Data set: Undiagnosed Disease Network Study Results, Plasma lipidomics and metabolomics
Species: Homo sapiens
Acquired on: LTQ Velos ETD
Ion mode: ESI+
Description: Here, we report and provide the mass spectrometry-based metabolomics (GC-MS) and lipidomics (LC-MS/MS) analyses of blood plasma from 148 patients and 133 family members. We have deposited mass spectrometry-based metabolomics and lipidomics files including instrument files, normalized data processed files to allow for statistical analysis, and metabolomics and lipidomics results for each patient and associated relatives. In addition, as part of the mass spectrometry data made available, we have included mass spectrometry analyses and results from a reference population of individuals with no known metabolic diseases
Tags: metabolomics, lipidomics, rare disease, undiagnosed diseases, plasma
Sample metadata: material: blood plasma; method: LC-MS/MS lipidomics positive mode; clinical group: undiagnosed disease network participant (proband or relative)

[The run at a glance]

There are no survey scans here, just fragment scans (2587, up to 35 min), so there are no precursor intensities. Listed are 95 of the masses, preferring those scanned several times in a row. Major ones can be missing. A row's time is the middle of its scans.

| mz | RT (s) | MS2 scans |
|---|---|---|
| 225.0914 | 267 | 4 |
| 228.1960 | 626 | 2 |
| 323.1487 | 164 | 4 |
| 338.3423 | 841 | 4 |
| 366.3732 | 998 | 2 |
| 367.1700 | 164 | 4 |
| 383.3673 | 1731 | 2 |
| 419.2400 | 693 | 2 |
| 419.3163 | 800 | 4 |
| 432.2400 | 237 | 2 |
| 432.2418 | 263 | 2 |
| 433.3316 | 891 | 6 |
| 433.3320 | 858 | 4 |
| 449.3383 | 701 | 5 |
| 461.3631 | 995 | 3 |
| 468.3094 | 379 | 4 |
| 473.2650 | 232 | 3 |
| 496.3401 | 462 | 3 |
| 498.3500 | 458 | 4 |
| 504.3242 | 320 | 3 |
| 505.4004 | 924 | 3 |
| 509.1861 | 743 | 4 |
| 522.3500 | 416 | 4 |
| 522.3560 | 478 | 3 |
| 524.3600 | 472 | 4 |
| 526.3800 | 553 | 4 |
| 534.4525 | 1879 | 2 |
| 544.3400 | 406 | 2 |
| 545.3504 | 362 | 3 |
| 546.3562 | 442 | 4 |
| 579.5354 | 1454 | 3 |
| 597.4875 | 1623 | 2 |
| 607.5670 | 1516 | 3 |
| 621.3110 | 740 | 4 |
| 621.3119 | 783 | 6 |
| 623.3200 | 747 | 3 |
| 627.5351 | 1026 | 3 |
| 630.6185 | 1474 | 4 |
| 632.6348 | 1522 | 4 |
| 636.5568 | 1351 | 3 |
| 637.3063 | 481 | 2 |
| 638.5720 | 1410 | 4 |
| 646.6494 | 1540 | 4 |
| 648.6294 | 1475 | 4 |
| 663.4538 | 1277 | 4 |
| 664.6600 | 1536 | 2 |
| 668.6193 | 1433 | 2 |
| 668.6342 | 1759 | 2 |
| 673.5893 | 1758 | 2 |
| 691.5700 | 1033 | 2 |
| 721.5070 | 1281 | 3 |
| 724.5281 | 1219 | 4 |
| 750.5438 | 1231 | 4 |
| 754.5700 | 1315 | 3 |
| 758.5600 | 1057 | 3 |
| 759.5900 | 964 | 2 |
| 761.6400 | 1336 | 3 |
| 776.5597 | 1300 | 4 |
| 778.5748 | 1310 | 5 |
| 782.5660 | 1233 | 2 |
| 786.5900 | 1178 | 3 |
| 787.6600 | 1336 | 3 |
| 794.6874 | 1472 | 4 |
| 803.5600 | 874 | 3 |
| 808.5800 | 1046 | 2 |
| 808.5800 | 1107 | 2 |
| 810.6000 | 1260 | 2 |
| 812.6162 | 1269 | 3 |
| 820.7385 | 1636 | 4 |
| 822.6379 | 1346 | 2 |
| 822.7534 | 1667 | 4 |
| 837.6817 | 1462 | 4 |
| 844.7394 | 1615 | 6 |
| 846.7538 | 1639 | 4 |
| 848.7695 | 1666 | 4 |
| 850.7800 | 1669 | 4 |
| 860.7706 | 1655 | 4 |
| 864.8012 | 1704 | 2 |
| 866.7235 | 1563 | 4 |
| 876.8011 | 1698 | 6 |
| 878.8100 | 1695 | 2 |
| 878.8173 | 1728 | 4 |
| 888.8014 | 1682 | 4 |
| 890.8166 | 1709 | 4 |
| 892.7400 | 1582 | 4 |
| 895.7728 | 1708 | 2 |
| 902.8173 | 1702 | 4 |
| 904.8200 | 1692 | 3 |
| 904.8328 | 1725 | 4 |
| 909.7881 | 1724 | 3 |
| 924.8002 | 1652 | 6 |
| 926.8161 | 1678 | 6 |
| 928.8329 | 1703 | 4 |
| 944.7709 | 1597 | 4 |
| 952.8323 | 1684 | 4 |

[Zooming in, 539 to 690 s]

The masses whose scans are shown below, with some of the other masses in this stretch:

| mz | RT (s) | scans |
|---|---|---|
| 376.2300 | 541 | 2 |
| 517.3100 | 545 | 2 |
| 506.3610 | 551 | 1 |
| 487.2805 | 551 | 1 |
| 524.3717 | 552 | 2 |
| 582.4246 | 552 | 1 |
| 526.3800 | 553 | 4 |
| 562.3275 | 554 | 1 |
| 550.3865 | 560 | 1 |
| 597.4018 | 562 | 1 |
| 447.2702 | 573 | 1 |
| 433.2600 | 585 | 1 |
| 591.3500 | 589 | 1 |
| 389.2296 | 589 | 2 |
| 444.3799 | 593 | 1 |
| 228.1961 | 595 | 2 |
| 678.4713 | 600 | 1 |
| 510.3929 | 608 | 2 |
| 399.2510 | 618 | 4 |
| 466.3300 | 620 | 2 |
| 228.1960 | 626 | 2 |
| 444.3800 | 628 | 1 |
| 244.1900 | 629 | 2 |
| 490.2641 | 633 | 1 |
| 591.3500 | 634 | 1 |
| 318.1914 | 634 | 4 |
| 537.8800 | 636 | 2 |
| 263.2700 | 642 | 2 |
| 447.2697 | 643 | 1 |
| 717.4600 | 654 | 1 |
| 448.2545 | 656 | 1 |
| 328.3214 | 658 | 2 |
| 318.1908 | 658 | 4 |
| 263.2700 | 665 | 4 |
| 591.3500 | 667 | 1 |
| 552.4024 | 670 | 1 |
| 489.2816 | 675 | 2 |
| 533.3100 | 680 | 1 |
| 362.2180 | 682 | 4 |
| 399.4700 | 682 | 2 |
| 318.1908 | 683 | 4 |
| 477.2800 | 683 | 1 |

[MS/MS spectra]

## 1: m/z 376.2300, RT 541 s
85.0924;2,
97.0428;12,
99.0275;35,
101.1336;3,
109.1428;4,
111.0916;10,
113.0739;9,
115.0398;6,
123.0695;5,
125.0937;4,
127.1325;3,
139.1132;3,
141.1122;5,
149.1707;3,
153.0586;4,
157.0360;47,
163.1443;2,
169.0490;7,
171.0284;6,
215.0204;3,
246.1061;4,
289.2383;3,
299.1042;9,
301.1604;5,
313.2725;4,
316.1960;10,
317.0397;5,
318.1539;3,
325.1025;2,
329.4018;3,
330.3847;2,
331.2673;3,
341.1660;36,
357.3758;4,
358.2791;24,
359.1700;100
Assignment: By mass alone: 115.0398 C5H7O3+, 111.0916 C6H11N2+.

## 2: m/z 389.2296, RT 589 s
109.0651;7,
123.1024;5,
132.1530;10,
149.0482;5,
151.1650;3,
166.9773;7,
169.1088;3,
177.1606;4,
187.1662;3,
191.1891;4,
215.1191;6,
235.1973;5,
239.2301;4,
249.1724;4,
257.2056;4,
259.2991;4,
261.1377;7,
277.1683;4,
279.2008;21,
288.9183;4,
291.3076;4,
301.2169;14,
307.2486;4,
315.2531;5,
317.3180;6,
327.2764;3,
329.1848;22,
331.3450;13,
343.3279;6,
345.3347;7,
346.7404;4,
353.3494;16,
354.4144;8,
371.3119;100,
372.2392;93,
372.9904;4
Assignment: Ion formula probably C21H34NaO5+. A better scan would help confirm this.

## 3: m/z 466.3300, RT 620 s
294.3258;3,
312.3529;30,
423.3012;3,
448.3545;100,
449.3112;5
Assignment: The ion is C23H49NO6P+. A better scan would help confirm this. Much of the strong signal is not assigned to this ion.

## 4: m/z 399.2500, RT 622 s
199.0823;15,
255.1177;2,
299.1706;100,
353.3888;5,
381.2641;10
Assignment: The ion is C18H40O7P+. A better scan would help confirm this. Much of the strong signal is not assigned to this ion.

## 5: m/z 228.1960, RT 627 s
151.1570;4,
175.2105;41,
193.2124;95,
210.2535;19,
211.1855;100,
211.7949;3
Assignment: Ion formula probably C13H26NO2+. A better scan would help confirm this. Much of the strong signal is not assigned to this ion.

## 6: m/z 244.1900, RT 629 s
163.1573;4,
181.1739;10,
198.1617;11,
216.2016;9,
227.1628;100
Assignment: Ion formula probably C13H26NO3+. A better scan would help confirm this.

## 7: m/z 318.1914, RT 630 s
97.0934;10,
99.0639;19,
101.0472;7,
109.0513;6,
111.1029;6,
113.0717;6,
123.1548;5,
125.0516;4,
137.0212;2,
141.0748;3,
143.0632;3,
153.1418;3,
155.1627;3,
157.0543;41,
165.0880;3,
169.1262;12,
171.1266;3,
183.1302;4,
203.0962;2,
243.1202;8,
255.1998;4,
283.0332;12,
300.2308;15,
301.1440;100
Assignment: The ion is C15H28NO6+. A better scan would help confirm this. Much of the strong signal is not assigned to this ion.

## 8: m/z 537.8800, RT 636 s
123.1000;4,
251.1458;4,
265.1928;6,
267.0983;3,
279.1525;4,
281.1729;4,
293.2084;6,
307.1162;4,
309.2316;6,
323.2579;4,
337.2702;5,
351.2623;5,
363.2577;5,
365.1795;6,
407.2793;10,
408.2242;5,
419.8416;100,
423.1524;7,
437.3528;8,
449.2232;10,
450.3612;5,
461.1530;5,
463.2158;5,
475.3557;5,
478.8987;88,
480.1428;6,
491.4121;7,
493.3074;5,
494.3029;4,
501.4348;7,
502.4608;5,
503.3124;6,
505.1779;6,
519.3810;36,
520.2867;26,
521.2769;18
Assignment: Likely inorganic or metal-containing ion. A better scan would help confirm this.

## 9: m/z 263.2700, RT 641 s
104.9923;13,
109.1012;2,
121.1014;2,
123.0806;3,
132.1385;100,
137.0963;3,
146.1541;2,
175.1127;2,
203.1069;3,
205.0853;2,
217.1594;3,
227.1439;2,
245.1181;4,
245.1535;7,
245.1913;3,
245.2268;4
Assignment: Ion formula probably C14H35N2O2+.
Annotated peaks:
  132.1385: C7H18NO+

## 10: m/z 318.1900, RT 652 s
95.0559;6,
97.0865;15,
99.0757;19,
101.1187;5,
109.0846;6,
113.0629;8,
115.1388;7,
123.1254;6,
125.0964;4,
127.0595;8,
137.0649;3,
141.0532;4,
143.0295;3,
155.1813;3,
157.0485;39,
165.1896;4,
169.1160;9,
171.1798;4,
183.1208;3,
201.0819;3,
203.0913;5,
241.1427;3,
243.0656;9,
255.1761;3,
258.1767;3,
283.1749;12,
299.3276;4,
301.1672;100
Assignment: The ion is C15H28NO6+. A better scan would help confirm this.

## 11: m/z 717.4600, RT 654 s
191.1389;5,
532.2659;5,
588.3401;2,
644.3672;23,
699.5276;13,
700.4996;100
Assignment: Ion formula probably C42H61N4O6+. A better scan would help confirm this. Much of the strong signal is not assigned to this ion.

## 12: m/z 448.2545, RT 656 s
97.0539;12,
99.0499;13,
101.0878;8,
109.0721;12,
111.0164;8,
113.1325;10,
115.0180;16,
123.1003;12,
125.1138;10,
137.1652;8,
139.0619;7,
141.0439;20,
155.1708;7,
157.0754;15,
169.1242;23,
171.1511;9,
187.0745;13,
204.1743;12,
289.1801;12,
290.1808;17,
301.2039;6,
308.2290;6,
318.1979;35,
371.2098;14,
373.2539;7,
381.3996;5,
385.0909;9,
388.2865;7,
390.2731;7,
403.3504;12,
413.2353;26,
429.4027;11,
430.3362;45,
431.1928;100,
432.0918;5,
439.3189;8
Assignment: By mass alone: 139.0619 C5H7N4O+, 113.1325 C8H17+.

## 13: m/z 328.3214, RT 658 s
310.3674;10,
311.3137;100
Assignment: Ion formula probably C20H42NO2+. Much of the strong signal is not assigned to this ion.

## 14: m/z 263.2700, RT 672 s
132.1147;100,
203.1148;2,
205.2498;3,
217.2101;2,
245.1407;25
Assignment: Ion formula probably C14H35N2O2+. A better scan would help confirm this.

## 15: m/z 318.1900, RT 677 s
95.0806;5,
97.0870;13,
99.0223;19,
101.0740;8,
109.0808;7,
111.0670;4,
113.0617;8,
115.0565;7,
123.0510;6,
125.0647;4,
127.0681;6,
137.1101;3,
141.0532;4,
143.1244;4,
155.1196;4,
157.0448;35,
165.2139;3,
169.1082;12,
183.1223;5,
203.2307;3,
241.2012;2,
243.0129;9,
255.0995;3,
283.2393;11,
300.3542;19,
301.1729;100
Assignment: The ion is C15H28NO6+. A better scan would help confirm this. Much of the strong signal is not assigned to this ion.

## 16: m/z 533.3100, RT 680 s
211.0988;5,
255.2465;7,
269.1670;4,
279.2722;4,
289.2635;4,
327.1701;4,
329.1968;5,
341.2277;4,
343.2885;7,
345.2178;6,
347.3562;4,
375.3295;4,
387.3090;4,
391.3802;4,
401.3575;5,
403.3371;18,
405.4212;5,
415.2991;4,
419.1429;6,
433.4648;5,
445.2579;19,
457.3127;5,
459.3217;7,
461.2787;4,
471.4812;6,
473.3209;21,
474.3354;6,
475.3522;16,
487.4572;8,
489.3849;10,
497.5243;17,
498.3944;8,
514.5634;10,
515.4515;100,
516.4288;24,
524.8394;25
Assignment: Ion formula probably C28H46NaO8+. A better scan would help confirm this.

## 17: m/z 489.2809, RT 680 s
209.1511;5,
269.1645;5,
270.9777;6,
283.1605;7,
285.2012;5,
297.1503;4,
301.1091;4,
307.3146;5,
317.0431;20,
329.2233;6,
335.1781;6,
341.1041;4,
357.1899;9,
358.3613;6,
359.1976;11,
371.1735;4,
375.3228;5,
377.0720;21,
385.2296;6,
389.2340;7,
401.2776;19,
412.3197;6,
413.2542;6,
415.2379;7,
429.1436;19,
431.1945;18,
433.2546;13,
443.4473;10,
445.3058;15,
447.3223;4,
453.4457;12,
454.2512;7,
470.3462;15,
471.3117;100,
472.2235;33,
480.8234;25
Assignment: Ion formula probably C26H42NaO7+. A better scan would help confirm this.

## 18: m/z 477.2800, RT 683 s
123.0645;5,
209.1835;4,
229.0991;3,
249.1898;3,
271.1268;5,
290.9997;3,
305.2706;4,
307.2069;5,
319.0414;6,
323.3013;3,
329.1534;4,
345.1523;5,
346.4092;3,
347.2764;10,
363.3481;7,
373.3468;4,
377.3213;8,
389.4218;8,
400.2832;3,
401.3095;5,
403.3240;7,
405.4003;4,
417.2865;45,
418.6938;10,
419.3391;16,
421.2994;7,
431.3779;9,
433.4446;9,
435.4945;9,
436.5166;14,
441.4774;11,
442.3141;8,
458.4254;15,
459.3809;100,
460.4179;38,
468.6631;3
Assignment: Ion formula probably C25H42NaO7+. A better scan would help confirm this.

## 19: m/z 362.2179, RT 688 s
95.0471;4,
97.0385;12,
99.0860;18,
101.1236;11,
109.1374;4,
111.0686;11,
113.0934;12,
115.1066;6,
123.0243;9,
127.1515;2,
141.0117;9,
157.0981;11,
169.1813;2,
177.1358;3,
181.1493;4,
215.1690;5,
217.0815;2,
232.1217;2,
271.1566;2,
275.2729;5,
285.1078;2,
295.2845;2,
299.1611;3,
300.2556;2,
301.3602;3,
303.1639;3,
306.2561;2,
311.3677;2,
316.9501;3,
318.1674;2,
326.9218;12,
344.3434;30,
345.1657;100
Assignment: The ion is C17H32NO7+. A better scan would help confirm this.

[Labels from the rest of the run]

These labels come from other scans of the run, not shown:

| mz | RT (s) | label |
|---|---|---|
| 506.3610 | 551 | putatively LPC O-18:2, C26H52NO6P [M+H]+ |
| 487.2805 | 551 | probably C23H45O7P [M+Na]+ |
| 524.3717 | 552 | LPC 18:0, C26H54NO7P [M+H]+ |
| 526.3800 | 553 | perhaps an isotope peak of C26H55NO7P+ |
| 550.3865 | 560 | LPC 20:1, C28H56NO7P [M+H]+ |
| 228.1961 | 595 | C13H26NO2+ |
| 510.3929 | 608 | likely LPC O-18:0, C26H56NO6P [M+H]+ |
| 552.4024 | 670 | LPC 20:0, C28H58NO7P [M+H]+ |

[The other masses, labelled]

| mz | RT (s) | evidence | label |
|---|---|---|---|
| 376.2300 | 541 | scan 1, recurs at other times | not assigned (perhaps background, or a peak's tail) |
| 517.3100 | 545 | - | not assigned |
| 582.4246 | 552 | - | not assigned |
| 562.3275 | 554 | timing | probably [M+K]+ of the molecule that gives 524.3717 (LPC 18:0) |
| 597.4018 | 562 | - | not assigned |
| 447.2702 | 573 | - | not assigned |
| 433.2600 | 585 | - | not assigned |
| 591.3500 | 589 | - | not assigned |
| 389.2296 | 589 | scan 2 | tentatively C21H34NaO5+ |
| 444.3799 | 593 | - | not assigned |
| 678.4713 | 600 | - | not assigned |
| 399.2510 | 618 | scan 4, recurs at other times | probably C18H40O7P+ (the spectrum may be mixed) (perhaps background, or a peak's tail) |
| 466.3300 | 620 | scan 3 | probably C23H49NO6P+ (the spectrum may be mixed) |
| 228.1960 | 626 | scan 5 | tentatively C13H26NO2+ (the spectrum may be mixed) |
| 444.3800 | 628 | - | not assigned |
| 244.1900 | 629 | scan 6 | tentatively C13H26NO3+ |
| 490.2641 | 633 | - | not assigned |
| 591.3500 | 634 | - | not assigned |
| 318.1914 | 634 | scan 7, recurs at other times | probably C15H28NO6+ (the spectrum may be mixed) (perhaps background, or a peak's tail) |
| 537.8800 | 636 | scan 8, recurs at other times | probably an inorganic or metal-containing ion (perhaps background, or a peak's tail) |
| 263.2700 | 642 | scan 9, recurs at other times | tentatively C14H35N2O2+ (perhaps background, or a peak's tail) |
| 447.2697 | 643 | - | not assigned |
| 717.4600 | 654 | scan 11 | tentatively C42H61N4O6+ (the spectrum may be mixed) |
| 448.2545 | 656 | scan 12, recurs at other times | not assigned (perhaps background, or a peak's tail) |
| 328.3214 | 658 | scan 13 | tentatively C20H42NO2+ (the spectrum may be mixed) |
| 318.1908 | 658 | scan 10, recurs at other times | probably C15H28NO6+ (perhaps background, or a peak's tail) |
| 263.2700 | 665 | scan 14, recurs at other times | tentatively C14H35N2O2+ (perhaps background, or a peak's tail) |
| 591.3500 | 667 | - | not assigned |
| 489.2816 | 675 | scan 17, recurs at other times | tentatively C26H42NaO7+ (perhaps background, or a peak's tail) |
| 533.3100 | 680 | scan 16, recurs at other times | tentatively C28H46NaO8+ (perhaps background, or a peak's tail) |
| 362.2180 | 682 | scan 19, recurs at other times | probably C17H32NO7+ (perhaps background, or a peak's tail) |
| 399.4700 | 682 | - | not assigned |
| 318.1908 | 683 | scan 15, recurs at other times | probably C15H28NO6+ (the spectrum may be mixed) (perhaps background, or a peak's tail) |
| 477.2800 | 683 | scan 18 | tentatively C25H42NaO7+ |

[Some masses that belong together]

- At 552 s, 2 masses probably come from one molecule, LPC 18:0 (C26H54NO7P): 524.3717 [M+H]+ and 562.3275 [M+K]+.